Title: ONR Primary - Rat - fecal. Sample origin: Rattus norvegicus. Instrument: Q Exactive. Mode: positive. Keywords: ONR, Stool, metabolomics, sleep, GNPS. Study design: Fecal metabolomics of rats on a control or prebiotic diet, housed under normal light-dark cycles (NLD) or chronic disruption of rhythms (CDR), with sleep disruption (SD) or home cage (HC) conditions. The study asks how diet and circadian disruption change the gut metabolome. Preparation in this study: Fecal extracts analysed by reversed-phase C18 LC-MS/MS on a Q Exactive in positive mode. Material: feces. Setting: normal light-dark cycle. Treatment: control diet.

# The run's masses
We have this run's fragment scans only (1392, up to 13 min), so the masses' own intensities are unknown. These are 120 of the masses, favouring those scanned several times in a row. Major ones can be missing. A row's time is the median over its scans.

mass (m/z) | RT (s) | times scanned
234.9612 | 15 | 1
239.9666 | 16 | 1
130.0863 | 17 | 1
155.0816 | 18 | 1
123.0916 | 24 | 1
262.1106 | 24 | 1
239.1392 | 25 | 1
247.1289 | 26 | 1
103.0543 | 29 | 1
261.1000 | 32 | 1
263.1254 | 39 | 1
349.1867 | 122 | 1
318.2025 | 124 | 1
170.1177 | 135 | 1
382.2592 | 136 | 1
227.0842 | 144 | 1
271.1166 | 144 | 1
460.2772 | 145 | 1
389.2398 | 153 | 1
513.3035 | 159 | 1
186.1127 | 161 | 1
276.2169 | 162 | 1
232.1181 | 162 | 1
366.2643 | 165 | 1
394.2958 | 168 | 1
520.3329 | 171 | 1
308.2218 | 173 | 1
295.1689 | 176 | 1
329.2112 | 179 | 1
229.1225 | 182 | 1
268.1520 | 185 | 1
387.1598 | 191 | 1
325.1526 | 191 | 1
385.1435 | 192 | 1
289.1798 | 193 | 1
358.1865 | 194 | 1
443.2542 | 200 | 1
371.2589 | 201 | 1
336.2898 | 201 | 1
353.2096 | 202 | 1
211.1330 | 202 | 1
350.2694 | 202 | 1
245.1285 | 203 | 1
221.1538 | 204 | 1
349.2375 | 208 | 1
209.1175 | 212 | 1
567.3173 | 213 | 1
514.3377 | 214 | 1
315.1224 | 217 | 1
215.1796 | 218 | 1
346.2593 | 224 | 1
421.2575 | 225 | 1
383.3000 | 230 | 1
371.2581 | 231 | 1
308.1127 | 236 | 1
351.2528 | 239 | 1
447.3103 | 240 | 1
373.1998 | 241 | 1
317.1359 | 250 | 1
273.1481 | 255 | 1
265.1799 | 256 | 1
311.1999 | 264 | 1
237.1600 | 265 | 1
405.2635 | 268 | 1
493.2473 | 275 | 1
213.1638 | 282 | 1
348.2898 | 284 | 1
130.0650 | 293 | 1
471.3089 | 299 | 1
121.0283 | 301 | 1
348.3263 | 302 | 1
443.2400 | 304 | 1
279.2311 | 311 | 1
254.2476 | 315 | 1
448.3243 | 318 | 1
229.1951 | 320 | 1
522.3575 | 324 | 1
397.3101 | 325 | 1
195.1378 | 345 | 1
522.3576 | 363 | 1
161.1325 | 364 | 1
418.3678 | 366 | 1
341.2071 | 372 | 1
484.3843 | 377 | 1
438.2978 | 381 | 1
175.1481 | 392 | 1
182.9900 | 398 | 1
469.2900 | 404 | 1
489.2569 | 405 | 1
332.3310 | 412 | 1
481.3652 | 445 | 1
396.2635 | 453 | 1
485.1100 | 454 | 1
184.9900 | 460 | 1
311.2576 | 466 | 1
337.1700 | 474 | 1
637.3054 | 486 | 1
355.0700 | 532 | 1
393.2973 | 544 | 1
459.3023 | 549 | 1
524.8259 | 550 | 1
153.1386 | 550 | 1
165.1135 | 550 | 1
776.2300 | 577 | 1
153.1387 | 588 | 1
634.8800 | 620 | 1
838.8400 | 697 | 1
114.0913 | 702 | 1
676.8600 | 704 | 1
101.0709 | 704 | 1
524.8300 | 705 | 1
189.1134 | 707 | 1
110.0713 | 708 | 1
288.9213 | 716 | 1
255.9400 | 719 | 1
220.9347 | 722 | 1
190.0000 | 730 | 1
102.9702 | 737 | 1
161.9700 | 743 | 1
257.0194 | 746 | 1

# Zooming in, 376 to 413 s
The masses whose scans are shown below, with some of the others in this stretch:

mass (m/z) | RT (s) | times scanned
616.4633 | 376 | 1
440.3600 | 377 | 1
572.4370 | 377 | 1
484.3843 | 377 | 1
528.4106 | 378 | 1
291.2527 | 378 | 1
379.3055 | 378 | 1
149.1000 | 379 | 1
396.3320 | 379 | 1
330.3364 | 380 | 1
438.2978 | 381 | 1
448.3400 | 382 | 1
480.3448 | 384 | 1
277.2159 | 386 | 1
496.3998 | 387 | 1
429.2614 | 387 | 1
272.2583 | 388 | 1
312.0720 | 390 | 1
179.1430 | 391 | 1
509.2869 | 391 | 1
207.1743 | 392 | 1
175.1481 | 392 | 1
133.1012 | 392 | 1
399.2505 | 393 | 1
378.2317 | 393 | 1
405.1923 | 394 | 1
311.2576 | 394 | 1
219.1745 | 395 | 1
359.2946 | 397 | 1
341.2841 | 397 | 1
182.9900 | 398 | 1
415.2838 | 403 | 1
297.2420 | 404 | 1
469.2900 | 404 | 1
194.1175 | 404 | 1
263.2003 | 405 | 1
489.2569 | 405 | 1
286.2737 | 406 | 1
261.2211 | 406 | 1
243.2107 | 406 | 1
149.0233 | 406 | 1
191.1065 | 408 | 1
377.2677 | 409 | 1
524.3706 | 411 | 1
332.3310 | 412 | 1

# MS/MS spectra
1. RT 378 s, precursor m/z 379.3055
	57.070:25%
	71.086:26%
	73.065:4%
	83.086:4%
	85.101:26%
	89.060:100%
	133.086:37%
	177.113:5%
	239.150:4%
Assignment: Composition C20H43O6+; not identified further. Confidence 1.00. Class: Organooxygen compounds.

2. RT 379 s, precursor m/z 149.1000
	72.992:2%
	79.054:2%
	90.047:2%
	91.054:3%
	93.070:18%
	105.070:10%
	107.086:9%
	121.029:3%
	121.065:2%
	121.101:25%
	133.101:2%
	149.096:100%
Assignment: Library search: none. Formula: undetermined.

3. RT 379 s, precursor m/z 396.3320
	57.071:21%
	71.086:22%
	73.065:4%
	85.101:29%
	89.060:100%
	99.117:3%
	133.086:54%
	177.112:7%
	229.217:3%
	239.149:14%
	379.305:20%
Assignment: Tentatively 2-[2-[2-[2-(2-decoxyethoxy)ethoxy]ethoxy]ethoxy]ethanol, CCCCCCCCCCOCCOCCOCCOCCOCCO or a related isomer (C20H42O6, [M+NH4]+). Confidence 0.53.

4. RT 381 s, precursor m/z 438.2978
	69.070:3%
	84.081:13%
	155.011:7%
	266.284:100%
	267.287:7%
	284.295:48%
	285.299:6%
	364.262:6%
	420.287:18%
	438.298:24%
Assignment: C21H44NO6P, seen as [M+H]+: LPE O-16:1. (ether lysophosphatidylethanolamine)

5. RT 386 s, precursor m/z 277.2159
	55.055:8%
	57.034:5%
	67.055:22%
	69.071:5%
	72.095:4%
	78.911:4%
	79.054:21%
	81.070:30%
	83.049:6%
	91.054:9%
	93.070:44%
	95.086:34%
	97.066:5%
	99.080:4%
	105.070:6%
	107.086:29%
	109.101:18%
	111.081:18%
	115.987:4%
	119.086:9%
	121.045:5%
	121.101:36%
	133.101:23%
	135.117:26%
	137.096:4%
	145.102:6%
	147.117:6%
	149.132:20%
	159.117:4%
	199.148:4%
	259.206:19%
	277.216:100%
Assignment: Composition C18H29O2+; not identified further. Confidence 1.00.

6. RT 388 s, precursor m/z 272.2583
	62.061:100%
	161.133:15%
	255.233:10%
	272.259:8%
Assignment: Tentatively Myristoyl Ethanolamide, CCCCCCCCCCCCCC(=O)NCCO or a related isomer (C16H33NO2, [M+H]+). Confidence 0.51. Class: Organonitrogen compounds.

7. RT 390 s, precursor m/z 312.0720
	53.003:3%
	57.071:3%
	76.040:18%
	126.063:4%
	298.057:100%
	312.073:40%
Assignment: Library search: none. Candidate ion formulas, none certain: C13H14NO8+ 0.43. Low-mass fragments fit 76.040 C2H6NO2+.

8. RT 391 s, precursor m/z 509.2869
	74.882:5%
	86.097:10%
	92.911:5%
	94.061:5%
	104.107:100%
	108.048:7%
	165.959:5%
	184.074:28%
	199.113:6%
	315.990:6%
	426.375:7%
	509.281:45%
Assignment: Tentative composition C29H42NaO6+. Another ion of the same compound would help confirm this. Some main peaks are unassigned, so the spectrum may be mixed.

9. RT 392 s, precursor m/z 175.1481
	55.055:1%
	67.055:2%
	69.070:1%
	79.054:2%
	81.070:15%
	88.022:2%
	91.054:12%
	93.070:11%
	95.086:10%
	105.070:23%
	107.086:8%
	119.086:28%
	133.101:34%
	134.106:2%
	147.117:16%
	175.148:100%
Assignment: Composition C13H19+; not identified further. Confidence 1.00.
Candidates for C13H20O [M+H-H2O]+, with the chance of each:
2,5,5-trimethyl-1,3,6,7-tetrahydronaphthalen-2-ol, CC1(O)CC=C2C(=CCCC2(C)C)C1 (12%)
CC1=CC2=CC(O)CC(C)(C)C2CC1 (in silico) (3%)
other (85%)

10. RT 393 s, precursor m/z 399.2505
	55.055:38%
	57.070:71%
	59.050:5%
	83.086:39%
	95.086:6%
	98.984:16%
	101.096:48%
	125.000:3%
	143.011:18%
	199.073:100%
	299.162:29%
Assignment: C18H39O7P, seen as [M+H]+; assigned to Tri(butoxyethyl)phosphate, CCCCOCCOP(=O)(OCCOCCCC)OCCOCCCC. Confidence 0.97.
Candidates for C18H39O7P [M+H]+, with the chance of each:
Tri(butoxyethyl)phosphate, CCCCOCCOP(=O)(OCCOCCCC)OCCOCCCC (97%)
other (3%)

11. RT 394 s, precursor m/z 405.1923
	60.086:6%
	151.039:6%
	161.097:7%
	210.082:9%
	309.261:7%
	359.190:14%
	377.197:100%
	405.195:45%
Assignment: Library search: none. Candidate ion formulas, none certain: C23H25N4O3+ 0.44; C22H29O7+ 0.12. Mass differences fit CO to 377.197.

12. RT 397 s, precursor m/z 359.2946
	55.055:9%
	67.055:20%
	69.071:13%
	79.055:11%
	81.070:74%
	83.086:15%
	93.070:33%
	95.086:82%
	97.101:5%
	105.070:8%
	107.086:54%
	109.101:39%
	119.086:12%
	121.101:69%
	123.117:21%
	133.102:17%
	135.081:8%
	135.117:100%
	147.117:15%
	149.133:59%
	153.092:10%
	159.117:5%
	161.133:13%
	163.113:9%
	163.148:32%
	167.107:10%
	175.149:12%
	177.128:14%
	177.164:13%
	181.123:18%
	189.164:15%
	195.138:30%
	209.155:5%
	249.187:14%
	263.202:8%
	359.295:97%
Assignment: Neutral formula C24H40O3 ([M+H-H2O]+); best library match Lithocholic acid, SMILES CC(CCC(=O)O)C1CCC2C3CCC4CC(O)CCC4(C)C3CCC12C.

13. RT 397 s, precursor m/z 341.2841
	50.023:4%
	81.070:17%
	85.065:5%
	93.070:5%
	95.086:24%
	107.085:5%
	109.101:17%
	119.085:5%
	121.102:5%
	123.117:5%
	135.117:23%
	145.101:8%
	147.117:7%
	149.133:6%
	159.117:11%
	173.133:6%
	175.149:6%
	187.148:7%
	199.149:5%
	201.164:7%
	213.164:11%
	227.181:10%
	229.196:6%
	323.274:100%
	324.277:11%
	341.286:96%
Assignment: Comes out with scan 12, and the two masses fit one molecule, C24H40O3, as [M+H-H2O]+ there and [M+H-2H2O]+ here. So this ion is probably C24H37O+.

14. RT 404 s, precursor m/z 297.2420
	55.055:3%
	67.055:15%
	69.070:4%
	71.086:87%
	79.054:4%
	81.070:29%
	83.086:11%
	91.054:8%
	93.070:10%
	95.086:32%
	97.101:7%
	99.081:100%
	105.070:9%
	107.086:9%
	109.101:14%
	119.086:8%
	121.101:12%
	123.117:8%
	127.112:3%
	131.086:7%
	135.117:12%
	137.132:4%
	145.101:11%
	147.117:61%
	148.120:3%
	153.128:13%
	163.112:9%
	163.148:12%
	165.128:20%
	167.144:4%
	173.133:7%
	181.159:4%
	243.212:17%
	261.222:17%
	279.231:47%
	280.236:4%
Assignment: Composition C18H33O3+; not identified further. Confidence 1.00.

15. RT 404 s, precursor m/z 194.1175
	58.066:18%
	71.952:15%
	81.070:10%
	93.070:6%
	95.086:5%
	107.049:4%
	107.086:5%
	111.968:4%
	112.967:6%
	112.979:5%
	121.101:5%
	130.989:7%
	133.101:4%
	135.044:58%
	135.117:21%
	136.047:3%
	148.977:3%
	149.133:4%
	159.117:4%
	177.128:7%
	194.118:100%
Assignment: Composition C11H16NO2+; not identified further. Confidence 1.00.

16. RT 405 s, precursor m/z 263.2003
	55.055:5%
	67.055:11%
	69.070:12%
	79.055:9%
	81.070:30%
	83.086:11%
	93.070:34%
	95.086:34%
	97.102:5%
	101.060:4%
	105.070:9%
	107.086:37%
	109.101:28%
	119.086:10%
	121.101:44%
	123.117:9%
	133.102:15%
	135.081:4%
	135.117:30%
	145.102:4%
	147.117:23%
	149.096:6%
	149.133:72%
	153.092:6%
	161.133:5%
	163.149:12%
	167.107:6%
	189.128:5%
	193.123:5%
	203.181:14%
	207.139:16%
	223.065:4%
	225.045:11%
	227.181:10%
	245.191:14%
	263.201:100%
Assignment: Composition C17H27O2+; not identified further. Confidence 1.00.

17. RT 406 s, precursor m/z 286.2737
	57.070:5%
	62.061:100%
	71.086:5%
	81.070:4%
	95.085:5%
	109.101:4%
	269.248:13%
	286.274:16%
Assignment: [M+H]+ of Pentadecanoyl Ethanolamide (C17H35NO2); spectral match. CCCCCCCCCCCCCCC(=O)NCCO Chain isomers are possible.

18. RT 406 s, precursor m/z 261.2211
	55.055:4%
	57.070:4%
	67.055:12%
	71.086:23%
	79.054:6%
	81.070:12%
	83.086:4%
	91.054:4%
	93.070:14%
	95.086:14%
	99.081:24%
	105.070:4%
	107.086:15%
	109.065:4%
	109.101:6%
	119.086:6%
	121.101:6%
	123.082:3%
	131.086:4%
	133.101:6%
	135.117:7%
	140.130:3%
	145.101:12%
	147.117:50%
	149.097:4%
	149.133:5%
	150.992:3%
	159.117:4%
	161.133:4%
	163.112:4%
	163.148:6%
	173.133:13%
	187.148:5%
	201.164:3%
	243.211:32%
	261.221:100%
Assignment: Composition C18H29O+; not identified further. Confidence 1.00. Class: Fatty Acyls.

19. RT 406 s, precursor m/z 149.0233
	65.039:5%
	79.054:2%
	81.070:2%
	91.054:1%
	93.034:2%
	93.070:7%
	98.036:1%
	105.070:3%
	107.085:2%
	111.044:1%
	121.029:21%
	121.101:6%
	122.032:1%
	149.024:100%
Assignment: Composition C8H5O3+; not identified further. Confidence 1.00.

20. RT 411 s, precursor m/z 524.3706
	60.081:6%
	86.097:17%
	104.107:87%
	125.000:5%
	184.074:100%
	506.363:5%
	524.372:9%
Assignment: Fragments are those of a lysophosphatidylcholine. Mass fits LPC 18:0, C26H54NO7P, as [M+H]+. Branching and the place of the chain on the backbone are not determined.

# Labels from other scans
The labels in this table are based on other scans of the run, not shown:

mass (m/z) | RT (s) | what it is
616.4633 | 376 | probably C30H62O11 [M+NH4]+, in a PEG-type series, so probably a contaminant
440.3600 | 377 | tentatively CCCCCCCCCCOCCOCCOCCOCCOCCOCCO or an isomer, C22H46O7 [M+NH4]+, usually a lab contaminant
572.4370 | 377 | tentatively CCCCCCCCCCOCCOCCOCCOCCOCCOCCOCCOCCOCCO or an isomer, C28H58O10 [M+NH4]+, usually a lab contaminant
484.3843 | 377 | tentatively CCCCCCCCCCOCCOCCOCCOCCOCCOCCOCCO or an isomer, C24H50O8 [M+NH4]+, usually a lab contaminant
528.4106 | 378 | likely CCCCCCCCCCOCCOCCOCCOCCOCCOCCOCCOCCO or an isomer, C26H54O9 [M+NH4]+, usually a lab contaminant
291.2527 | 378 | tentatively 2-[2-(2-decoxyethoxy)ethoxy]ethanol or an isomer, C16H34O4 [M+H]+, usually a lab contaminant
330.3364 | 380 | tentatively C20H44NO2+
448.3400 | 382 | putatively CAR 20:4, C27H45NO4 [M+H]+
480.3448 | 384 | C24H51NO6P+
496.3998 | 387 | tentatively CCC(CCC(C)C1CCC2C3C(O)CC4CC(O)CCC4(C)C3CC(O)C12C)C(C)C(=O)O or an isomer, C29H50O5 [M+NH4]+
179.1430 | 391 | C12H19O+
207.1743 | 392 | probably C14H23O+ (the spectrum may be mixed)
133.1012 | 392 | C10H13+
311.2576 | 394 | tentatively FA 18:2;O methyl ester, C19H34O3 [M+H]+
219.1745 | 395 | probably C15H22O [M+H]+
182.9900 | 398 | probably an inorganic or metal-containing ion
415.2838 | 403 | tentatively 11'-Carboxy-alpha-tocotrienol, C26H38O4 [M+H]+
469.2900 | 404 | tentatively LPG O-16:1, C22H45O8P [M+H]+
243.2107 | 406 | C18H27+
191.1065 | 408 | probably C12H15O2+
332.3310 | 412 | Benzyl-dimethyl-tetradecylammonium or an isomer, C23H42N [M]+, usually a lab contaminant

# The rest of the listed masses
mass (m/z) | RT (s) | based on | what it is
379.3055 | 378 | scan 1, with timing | probably [M+H]+ of the molecule that gives 396.3320 (C20H42O6), usually a lab contaminant
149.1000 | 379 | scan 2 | unknown
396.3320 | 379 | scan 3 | tentatively 2-[2-[2-[2-(2-decoxyethoxy)ethoxy]ethoxy]ethoxy]ethanol or an isomer, C20H42O6 [M+NH4]+, usually a lab contaminant
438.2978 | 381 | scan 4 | putatively LPE O-16:1, C21H44NO6P [M+H]+
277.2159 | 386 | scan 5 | C18H29O2+
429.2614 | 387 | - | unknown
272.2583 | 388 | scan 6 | tentatively Myristoyl Ethanolamide or an isomer, C16H33NO2 [M+H]+
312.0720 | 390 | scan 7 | unknown
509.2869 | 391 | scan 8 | tentatively C29H42NaO6+ (the spectrum may be mixed)
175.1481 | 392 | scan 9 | C13H19+
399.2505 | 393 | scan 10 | Tri(butoxyethyl)phosphate, C18H39O7P [M+H]+, usually a lab contaminant
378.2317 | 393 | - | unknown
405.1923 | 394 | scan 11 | unknown
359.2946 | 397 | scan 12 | putatively Lithocholic acid, C24H40O3 [M+H-H2O]+
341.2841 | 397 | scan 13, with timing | probably [M+H-2H2O]+ of the molecule that gives 359.2946 (putatively Lithocholic acid)
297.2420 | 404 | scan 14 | C18H33O3+
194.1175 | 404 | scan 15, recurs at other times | C11H16NO2+ (perhaps background, or a peak's tail)
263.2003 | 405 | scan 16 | C17H27O2+
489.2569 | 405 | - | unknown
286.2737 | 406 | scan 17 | putatively Pentadecanoyl Ethanolamide or an isomer, C17H35NO2 [M+H]+
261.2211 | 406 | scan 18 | C18H29O+
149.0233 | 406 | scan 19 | C8H5O3+
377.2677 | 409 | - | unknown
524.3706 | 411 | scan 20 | LPC 18:0, C26H54NO7P [M+H]+

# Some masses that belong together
- At 379 s, 2 masses probably come from one molecule, tentatively 2-[2-[2-[2-(2-decoxyethoxy)ethoxy]ethoxy]ethoxy]ethanol or an isomer (C20H42O6), usually a lab contaminant: 396.3320 [M+NH4]+ and 379.3055 [M+H]+.
- At 397 s, 2 masses probably come from one molecule, putatively Lithocholic acid (C24H40O3): 359.2946 [M+H-H2O]+ and 341.2841 [M+H-2H2O]+.